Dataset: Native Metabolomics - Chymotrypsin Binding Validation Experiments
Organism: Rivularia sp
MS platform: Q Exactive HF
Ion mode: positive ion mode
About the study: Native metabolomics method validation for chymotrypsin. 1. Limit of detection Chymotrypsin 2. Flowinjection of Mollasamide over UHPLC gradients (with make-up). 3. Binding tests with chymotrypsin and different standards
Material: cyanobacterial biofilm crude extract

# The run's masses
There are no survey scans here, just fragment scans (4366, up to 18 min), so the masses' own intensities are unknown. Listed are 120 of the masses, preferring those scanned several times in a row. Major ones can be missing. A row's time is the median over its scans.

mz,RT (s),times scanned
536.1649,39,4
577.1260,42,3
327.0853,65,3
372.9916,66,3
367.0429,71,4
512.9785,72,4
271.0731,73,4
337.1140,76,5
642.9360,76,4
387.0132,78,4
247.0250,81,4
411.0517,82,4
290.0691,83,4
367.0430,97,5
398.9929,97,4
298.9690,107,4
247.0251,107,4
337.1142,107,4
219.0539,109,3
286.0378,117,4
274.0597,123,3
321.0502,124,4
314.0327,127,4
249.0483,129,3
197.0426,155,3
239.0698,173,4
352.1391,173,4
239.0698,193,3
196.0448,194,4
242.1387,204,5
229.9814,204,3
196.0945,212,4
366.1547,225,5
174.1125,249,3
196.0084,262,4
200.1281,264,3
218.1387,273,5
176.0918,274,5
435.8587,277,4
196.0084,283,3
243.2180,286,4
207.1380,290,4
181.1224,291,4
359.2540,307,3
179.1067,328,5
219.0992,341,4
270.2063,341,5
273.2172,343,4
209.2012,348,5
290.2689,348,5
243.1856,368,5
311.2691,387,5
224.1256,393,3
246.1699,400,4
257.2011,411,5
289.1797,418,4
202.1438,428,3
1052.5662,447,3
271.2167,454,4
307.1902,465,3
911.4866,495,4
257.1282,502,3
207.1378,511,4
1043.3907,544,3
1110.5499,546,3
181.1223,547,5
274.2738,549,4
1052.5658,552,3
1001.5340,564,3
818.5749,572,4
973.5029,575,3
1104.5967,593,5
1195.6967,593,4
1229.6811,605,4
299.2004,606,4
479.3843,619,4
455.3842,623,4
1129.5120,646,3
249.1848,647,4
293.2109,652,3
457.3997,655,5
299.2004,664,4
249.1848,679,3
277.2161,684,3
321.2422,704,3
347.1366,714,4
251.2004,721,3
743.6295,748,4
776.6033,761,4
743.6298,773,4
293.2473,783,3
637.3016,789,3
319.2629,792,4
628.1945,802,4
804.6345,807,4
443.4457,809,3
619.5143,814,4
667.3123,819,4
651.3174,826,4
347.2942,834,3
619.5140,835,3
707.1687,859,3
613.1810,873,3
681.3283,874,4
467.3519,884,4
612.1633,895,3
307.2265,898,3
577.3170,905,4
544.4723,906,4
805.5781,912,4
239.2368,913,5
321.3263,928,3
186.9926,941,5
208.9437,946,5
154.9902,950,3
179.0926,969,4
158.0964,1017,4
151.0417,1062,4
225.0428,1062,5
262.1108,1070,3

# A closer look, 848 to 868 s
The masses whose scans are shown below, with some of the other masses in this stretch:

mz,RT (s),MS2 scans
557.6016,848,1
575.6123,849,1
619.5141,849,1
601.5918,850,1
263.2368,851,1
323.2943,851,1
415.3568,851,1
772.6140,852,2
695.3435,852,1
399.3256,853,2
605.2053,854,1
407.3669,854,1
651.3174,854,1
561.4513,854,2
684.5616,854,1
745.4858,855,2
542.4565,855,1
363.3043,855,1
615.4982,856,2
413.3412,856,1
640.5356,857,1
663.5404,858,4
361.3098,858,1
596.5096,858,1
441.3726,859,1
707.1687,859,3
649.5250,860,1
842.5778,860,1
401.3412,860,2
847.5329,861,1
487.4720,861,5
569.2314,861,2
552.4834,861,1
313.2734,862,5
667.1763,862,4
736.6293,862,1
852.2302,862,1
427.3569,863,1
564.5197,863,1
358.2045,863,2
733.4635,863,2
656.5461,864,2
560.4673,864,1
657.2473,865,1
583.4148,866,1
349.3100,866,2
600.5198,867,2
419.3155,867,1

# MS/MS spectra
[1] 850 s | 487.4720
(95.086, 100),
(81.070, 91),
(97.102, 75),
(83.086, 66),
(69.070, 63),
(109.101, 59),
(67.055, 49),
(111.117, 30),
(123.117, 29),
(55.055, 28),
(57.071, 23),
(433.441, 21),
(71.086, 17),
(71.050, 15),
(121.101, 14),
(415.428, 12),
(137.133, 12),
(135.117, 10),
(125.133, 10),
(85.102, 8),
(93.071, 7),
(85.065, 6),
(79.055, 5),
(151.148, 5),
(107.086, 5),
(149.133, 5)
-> [M+H]+ of C30H62O4; a weak lead is triacontane-1,3,27,29-tetrol, CC(O)CC(O)CCCCCCCCCCCCCCCCCCCCCCCC(O)CCO or something close to it. Estimated probability 0.50. Likely class: Fatty Acyls.
Candidates for C30H62O4 [M+H]+, with the chance of each: triacontane-1,3,27,29-tetrol, CC(O)CC(O)CCCCCCCCCCCCCCCCCCCCCCCC(O)CCO 26%; not listed 74%
Peak formulas, by exact mass: 55.055 C4H7+; 57.071 C4H9+; 67.055 C5H7+; 69.070 C5H9+; 71.050 C4H7O+; 71.086 C5H11+; 79.055 C6H7+; 81.070 C6H9+; 83.086 C6H11+; 85.065 C5H9O+; 85.102 C6H13+; 93.071 C7H9+; 95.086 C7H11+; 97.102 C7H13+; 107.086 C8H11+; 109.101 C8H13+; 111.117 C8H15+; 121.101 C9H13+; 123.117 C9H15+; 125.133 C9H17+; 135.117 C10H15+; 137.133 C10H17+; 149.133 C11H17+; 151.148 C11H19+; 433.441 C30H57O+ loss of 3 H2O

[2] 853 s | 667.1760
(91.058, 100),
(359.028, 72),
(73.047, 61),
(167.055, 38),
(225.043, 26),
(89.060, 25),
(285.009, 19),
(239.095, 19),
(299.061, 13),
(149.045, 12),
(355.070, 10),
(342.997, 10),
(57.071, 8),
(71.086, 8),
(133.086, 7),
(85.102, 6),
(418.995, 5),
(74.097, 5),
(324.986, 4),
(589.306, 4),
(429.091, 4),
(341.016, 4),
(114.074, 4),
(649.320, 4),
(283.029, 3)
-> Reads as siloxane background ion. Estimated probability 0.95.

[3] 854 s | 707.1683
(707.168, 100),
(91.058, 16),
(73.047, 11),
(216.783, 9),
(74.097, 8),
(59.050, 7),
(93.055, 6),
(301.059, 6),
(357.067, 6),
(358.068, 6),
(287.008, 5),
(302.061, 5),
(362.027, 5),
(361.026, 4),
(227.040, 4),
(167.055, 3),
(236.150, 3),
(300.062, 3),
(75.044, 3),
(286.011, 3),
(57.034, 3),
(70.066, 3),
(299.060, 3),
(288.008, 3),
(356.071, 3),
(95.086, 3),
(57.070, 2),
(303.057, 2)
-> Small ions: 95.086 C7H11+, 93.055 C3H9O3+, 75.044 C3H7O2+, 74.097 C4H12N+, 70.066 C4H8N+, 59.050 C3H7O+, 57.070 C4H9+.

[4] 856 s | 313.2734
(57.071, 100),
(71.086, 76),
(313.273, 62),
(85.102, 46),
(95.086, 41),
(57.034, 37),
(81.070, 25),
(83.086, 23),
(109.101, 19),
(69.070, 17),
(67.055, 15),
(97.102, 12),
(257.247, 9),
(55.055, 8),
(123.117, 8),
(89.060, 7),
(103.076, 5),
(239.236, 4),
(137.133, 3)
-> Tentatively the lipid MG 16:0 (C19H38O4, [M+H-H2O]+). Estimated probability 0.62.
Peak formulas, by exact mass: 55.055 C4H7+; 57.034 C3H5O+; 57.071 C4H9+; 67.055 C5H7+; 69.070 C5H9+; 71.086 C5H11+; 81.070 C6H9+; 83.086 C6H11+; 85.102 C6H13+; 95.086 C7H11+; 97.102 C7H13+; 103.076 C5H11O2+; 109.101 C8H13+; 123.117 C9H15+; 257.247 C16H33O2+ loss of C3H4O; 313.273 C19H37O3+ precursor

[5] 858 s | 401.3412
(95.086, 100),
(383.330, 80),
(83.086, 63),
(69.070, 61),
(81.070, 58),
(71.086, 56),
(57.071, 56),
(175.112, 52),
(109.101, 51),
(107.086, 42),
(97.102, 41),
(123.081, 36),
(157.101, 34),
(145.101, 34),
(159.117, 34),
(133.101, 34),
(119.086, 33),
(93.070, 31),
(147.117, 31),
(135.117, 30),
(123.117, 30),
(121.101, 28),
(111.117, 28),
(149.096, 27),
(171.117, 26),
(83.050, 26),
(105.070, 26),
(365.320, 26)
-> Ion C27H45O2+, likely [M+H]+ of C27H44O2; structure open. Estimated probability 0.81. Likely class: Steroids and steroid derivatives.
Candidates for C27H44O2 [M+H]+, with the chance of each: 5alpha-Cholestane-3,6-dione, CC(C)CCCC(C)C1CCC2C3CC(=O)C4CC(=O)CCC4(C)C3CCC12C 13%; CC(C)CCCC(C)C1CCC2C3CCC4(O)C(=O)C=CCC4(C)C3CCC12C 7%; CC(C)CCCC(C)C1CCC2C3C(C=O)=C4CC(O)CCC4(C)C3CCC12C 4%; alfacalcidol, C=C1C(=CC=C2CCCC3(C)C2CCC3C(C)CCCC(C)C)CC(O)CC1O 4%; CC(C)CCCC(C)C1CCC2C3CCC45OC4C(=O)CCC5(C)C3CCC12C 3%; not listed 69%
Peak formulas, by exact mass: 57.071 C4H9+; 69.070 C5H9+; 71.086 C5H11+; 81.070 C6H9+; 83.050 C5H7O+; 83.086 C6H11+; 93.070 C7H9+; 95.086 C7H11+; 97.102 C7H13+; 105.070 C8H9+; 107.086 C8H11+; 109.101 C8H13+; 111.117 C8H15+; 119.086 C9H11+; 121.101 C9H13+; 123.081 C8H11O+; 123.117 C9H15+; 133.101 C10H13+; 135.117 C10H15+; 145.101 C11H13+; 147.117 C11H15+; 149.096 C10H13O+; 157.101 C12H13+; 159.117 C12H15+; 171.117 C13H15+; 175.112 C12H15O+; 365.320 C27H41+ loss of 2 H2O

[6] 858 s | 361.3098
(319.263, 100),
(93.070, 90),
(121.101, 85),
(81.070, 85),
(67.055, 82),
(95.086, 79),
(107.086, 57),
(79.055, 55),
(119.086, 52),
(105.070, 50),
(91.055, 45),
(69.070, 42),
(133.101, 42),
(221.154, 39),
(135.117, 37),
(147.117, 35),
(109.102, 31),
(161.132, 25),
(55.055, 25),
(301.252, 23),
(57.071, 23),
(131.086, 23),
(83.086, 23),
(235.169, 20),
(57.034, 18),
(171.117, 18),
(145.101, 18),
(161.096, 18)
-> The ion is C24H41O2+. Estimated probability 1.00. Likely class: Fatty Acyls.
Peak formulas, by exact mass: 55.055 C4H7+; 57.034 C3H5O+; 57.071 C4H9+; 67.055 C5H7+; 69.070 C5H9+; 79.055 C6H7+; 81.070 C6H9+; 83.086 C6H11+; 91.055 C7H7+; 93.070 C7H9+; 95.086 C7H11+; 105.070 C8H9+; 107.086 C8H11+; 109.102 C8H13+; 119.086 C9H11+; 121.101 C9H13+; 131.086 C10H11+; 133.101 C10H13+; 135.117 C10H15+; 145.101 C11H13+; 147.117 C11H15+; 161.096 C11H13O+; 161.132 C12H17+; 171.117 C13H15+; 221.154 C14H21O2+

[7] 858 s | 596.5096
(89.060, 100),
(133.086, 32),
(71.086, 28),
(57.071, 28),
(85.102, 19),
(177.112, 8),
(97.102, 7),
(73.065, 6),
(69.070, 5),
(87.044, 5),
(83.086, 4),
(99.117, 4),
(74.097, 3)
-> [M+NH4]+ of C32H66O8; a weak lead is CCCCCCCCCCCCCCCCCCOCCOCCOCCOCCOCCOCCOCCO or something close to it. Estimated probability 0.50. Likely class: Organooxygen compounds.
Peak formulas, by exact mass: 57.071 C4H9+; 69.070 C5H9+; 71.086 C5H11+; 73.065 C4H9O+; 85.102 C6H13+; 87.044 C4H7O2+; 97.102 C7H13+

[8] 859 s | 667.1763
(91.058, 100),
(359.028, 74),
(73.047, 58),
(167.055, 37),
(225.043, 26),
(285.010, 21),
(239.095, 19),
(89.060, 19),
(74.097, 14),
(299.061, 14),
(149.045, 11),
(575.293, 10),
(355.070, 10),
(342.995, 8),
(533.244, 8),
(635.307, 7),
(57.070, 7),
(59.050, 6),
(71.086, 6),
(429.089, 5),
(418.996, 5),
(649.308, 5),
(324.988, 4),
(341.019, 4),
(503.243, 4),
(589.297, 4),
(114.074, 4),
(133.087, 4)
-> Reads as siloxane background ion. Estimated probability 0.95.

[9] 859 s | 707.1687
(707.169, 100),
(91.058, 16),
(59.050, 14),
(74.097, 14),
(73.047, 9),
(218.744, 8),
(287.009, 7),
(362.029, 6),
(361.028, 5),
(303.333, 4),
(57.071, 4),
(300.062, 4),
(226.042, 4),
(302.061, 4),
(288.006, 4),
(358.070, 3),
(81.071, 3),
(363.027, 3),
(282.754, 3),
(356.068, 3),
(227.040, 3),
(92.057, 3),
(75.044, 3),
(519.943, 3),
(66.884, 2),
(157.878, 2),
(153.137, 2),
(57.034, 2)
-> Small ions: 75.044 C3H7O2+, 74.097 C4H12N+.

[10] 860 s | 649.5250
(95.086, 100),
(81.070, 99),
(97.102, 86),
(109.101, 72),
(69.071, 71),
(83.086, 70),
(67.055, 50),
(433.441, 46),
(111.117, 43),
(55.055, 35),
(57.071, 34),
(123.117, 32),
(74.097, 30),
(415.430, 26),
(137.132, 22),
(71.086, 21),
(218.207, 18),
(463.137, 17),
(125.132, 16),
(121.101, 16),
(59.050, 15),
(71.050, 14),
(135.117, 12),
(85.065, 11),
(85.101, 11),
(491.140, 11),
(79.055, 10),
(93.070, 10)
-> [M+H]+ of C36H72O9; a weak lead is 1-(O-glucopyranosyl)-(1,3R,27S,29R)-triacontanetetrol, CC(O)CC(O)CCCCCCCCCCCCCCCCCCCCCCCC(O)CCOC1OC(CO)C(O)C(O)C1O or something close to it. Estimated probability 0.51. Likely class: Fatty Acyls.
Candidates for C36H72O9 [M+H]+, with the chance of each: 1-(O-glucopyranosyl)-(1,3R,27S,29R)-triacontanetetrol, CC(O)CC(O)CCCCCCCCCCCCCCCCCCCCCCCC(O)CCOC1OC(CO)C(O)C(O)C1O 29%; not listed 71%
Peak formulas, by exact mass: 55.055 C4H7+; 57.071 C4H9+; 59.050 C3H7O+; 67.055 C5H7+; 69.071 C5H9+; 71.050 C4H7O+; 71.086 C5H11+; 79.055 C6H7+; 81.070 C6H9+; 83.086 C6H11+; 85.065 C5H9O+; 85.101 C6H13+; 93.070 C7H9+; 95.086 C7H11+; 97.102 C7H13+; 109.101 C8H13+; 111.117 C8H15+; 121.101 C9H13+; 123.117 C9H15+; 125.132 C9H17+; 135.117 C10H15+; 137.132 C10H17+

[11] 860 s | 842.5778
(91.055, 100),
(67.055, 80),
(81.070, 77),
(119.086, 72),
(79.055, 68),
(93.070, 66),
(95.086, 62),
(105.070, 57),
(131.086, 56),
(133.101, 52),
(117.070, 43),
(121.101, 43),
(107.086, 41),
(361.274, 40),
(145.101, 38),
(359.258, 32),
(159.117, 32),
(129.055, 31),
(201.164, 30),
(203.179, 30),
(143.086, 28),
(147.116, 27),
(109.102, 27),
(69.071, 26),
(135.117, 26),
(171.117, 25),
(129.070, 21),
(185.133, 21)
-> Small ions: 159.117 C12H15+, 145.101 C11H13+, 143.086 C11H11+, 135.117 C10H15+, 133.101 C10H13+, 131.086 C10H11+, 129.055 C6H9O3+, 121.101 C9H13+, 119.086 C9H11+, 117.070 C9H9+, 109.102 C8H13+, 107.086 C8H11+, 105.070 C8H9+, 95.086 C7H11+, 93.070 C7H9+, 91.055 C7H7+, 81.070 C6H9+, 79.055 C6H7+, 67.055 C5H7+.

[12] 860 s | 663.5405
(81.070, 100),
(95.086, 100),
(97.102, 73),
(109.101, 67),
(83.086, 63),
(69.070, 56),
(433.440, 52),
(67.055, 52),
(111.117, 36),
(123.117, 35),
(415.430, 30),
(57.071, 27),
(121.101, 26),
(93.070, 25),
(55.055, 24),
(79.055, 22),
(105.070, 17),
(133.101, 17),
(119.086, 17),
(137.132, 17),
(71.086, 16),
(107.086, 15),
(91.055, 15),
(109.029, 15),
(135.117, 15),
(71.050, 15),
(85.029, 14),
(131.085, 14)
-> Best ion formula, uncertain: C37H75O9+. Estimated probability 0.67.
Peak formulas, by exact mass: 55.055 C4H7+; 57.071 C4H9+; 67.055 C5H7+; 69.070 C5H9+; 71.050 C4H7O+; 71.086 C5H11+; 79.055 C6H7+; 81.070 C6H9+; 83.086 C6H11+; 85.029 C4H5O2+; 91.055 C7H7+; 93.070 C7H9+; 95.086 C7H11+; 97.102 C7H13+; 105.070 C8H9+; 107.086 C8H11+; 109.029 C6H5O2+; 109.101 C8H13+; 111.117 C8H15+; 119.086 C9H11+; 121.101 C9H13+; 123.117 C9H15+; 131.085 C10H11+; 133.101 C10H13+; 135.117 C10H15+; 137.132 C10H17+

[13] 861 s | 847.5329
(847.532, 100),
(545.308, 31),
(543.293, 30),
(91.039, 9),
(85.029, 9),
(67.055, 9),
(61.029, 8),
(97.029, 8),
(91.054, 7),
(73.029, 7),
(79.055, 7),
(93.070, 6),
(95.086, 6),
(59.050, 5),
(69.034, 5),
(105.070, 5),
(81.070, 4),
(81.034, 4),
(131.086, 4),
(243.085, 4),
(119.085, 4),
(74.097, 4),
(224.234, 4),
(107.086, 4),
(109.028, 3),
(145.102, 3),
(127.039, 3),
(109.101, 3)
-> Small ions: 145.102 C11H13+, 131.086 C10H11+, 127.039 C6H7O3+, 119.085 C9H11+, 109.101 C8H13+, 109.028 C6H5O2+, 107.086 C8H11+, 105.070 C8H9+, 97.029 C5H5O2+, 95.086 C7H11+, 93.070 C7H9+, 91.054 C7H7+, 91.039 C3H7O3+, 85.029 C4H5O2+, 81.070 C6H9+, 81.034 C5H5O+, 79.055 C6H7+, 74.097 C4H12N+, 73.029 C3H5O2+, 69.034 C4H5O+, 67.055 C5H7+, 61.029 C2H5O2+, 59.050 C3H7O+.

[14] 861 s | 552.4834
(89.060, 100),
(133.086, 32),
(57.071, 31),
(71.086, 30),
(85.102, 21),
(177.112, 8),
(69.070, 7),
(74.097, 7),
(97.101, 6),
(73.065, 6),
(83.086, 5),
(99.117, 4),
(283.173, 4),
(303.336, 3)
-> [M+NH4]+ of C30H62O7; a weak lead is CCCCCCCCCCCCCCCCCCOCCOCCOCCOCCOCCOCCO or something close to it. Estimated probability 0.66. Likely class: Organooxygen compounds.
Peak formulas, by exact mass: 57.071 C4H9+; 69.070 C5H9+; 71.086 C5H11+; 73.065 C4H9O+; 83.086 C6H11+; 85.102 C6H13+; 97.101 C7H13+

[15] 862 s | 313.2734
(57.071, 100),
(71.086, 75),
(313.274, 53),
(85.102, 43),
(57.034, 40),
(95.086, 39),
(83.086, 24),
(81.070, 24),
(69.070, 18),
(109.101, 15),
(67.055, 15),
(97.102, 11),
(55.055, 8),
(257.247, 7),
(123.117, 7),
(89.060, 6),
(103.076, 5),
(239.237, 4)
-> Tentatively the lipid MG 16:0 (C19H38O4, [M+H-H2O]+). Estimated probability 0.62.
Peak formulas, by exact mass: 55.055 C4H7+; 57.034 C3H5O+; 57.071 C4H9+; 67.055 C5H7+; 69.070 C5H9+; 71.086 C5H11+; 81.070 C6H9+; 83.086 C6H11+; 85.102 C6H13+; 95.086 C7H11+; 97.102 C7H13+; 103.076 C5H11O2+; 109.101 C8H13+; 123.117 C9H15+; 257.247 C16H33O2+ loss of C3H4O; 313.274 C19H37O3+ precursor

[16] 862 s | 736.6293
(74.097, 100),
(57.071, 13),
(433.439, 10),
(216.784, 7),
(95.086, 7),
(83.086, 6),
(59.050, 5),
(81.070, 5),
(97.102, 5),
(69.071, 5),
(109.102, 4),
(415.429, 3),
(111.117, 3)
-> Small ions: 95.086 C7H11+, 83.086 C6H11+, 81.070 C6H9+, 74.097 C4H12N+. Tentative formulas, best first: C41H86NO9+ 0.43.

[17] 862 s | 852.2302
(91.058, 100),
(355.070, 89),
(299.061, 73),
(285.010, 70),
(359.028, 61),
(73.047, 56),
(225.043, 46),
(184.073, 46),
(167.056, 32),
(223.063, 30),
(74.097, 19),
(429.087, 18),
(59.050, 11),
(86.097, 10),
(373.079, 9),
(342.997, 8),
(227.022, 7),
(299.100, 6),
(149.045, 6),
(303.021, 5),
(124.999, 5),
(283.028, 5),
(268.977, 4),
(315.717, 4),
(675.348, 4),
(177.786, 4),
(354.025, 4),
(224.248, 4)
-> Reads as siloxane background ion. Estimated probability 0.95.

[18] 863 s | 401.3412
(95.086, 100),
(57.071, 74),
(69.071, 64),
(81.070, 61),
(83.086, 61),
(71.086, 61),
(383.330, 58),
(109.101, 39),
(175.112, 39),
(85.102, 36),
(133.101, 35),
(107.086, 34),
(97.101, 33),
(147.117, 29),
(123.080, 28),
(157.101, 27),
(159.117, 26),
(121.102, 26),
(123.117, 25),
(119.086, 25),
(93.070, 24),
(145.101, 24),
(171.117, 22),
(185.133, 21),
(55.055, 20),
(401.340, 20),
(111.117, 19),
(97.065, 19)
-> [M+H]+ of C27H44O2; a weak lead is 7-Oxocholesterol, CC(C)CCCC(C)C1CCC2C3C(=O)C=C4CC(O)CCC4(C)C3CCC12C or something close to it. Estimated probability 0.59. Likely class: Steroids and steroid derivatives.
Peak formulas, by exact mass: 55.055 C4H7+; 57.071 C4H9+; 69.071 C5H9+; 71.086 C5H11+; 81.070 C6H9+; 83.086 C6H11+; 85.102 C6H13+; 93.070 C7H9+; 95.086 C7H11+; 97.065 C6H9O+; 97.101 C7H13+; 107.086 C8H11+; 109.101 C8H13+; 111.117 C8H15+; 119.086 C9H11+; 121.102 C9H13+; 123.080 C8H11O+; 123.117 C9H15+; 133.101 C10H13+; 145.101 C11H13+; 147.117 C11H15+; 157.101 C12H13+; 159.117 C12H15+; 171.117 C13H15+; 175.112 C12H15O+; 185.133 C14H17+; 401.340 C27H45O2+ precursor

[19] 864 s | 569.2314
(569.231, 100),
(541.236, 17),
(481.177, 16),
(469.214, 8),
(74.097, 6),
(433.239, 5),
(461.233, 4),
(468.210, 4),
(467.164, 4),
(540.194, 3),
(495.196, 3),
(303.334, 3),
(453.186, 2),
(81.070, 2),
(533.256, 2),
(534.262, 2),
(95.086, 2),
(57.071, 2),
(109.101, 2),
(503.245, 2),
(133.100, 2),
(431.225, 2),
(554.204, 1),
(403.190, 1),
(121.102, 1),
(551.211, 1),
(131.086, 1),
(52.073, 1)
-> Mass differences fit HCl to 533.256. Small ions: 131.086 C10H11+, 109.101 C8H13+, 95.086 C7H11+, 81.070 C6H9+.

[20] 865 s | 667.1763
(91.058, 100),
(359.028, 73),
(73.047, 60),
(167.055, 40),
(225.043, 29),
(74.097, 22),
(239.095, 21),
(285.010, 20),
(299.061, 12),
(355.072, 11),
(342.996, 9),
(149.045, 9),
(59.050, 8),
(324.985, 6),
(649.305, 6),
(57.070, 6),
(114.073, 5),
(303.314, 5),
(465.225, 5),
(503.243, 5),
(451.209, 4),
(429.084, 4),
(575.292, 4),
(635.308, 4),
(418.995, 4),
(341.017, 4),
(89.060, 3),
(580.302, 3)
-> Reads as siloxane background ion. Estimated probability 0.95.

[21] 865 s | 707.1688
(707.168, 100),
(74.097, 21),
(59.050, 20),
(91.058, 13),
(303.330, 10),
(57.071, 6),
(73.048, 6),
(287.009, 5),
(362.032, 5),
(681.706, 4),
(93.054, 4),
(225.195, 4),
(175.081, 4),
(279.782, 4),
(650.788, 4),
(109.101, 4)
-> Small ions: 74.097 C4H12N+, 59.050 C3H7O+.

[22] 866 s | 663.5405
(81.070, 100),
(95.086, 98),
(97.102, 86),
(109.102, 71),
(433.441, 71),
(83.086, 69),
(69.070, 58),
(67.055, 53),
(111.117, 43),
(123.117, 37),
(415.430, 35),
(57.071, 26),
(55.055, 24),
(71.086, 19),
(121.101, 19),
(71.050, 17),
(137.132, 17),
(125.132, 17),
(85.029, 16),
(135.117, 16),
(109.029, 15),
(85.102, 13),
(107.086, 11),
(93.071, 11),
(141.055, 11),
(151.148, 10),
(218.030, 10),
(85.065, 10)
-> Best ion formula, uncertain: C37H75O9+. Estimated probability 0.67.
Peak formulas, by exact mass: 55.055 C4H7+; 57.071 C4H9+; 67.055 C5H7+; 69.070 C5H9+; 71.050 C4H7O+; 71.086 C5H11+; 81.070 C6H9+; 83.086 C6H11+; 85.029 C4H5O2+; 85.065 C5H9O+; 85.102 C6H13+; 93.071 C7H9+; 95.086 C7H11+; 97.102 C7H13+; 107.086 C8H11+; 109.029 C6H5O2+; 109.102 C8H13+; 111.117 C8H15+; 121.101 C9H13+; 123.117 C9H15+; 125.132 C9H17+; 135.117 C10H15+; 137.132 C10H17+; 141.055 C7H9O3+; 151.148 C11H19+

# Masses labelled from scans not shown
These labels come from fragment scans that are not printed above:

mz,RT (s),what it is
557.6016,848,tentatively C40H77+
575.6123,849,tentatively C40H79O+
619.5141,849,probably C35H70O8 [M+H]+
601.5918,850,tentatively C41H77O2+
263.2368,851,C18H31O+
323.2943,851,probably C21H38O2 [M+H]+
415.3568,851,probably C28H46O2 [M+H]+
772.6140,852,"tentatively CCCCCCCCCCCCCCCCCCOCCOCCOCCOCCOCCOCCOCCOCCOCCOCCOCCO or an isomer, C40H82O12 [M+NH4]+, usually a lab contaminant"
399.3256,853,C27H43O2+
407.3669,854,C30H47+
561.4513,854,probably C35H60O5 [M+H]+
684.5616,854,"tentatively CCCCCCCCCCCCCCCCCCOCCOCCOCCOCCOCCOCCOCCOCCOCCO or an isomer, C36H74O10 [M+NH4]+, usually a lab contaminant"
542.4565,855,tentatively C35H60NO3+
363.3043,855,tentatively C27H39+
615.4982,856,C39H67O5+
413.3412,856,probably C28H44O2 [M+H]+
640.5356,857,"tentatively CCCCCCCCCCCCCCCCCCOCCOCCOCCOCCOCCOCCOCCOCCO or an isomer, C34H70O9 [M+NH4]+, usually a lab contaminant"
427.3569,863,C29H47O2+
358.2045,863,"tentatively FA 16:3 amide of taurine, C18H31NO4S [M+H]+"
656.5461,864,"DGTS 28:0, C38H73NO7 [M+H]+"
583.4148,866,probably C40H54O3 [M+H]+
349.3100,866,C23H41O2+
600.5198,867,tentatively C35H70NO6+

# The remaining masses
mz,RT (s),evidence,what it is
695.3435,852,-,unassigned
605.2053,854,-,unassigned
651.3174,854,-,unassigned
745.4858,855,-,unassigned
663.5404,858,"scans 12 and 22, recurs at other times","tentatively C37H75O9+ (perhaps background, or a peak's tail)"
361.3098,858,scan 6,C24H41O2+
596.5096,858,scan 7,"tentatively CCCCCCCCCCCCCCCCCCOCCOCCOCCOCCOCCOCCOCCO or an isomer, C32H66O8 [M+NH4]+, usually a lab contaminant"
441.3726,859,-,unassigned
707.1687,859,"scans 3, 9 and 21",unassigned
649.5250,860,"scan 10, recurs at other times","tentatively 1-(O-glucopyranosyl)-(1,3R,27S,29R)-triacontanetetrol or an isomer, C36H72O9 [M+H]+ (perhaps background, or a peak's tail)"
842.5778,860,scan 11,unassigned
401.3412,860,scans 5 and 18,"tentatively 7-Oxocholesterol or an isomer, C27H44O2 [M+H]+"
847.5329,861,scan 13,unassigned
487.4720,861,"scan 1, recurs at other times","tentatively triacontane-1,3,27,29-tetrol or an isomer, C30H62O4 [M+H]+ (perhaps background, or a peak's tail)"
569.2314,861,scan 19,unassigned
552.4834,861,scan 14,"tentatively CCCCCCCCCCCCCCCCCCOCCOCCOCCOCCOCCOCCO or an isomer, C30H62O7 [M+NH4]+, usually a lab contaminant"
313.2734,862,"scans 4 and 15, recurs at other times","tentatively MG 16:0, C19H38O4 [M+H-H2O]+ (perhaps background, or a peak's tail)"
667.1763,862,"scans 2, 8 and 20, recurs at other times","probably a siloxane background ion (perhaps background, or a peak's tail)"
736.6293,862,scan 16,unassigned
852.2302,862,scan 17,probably a siloxane background ion
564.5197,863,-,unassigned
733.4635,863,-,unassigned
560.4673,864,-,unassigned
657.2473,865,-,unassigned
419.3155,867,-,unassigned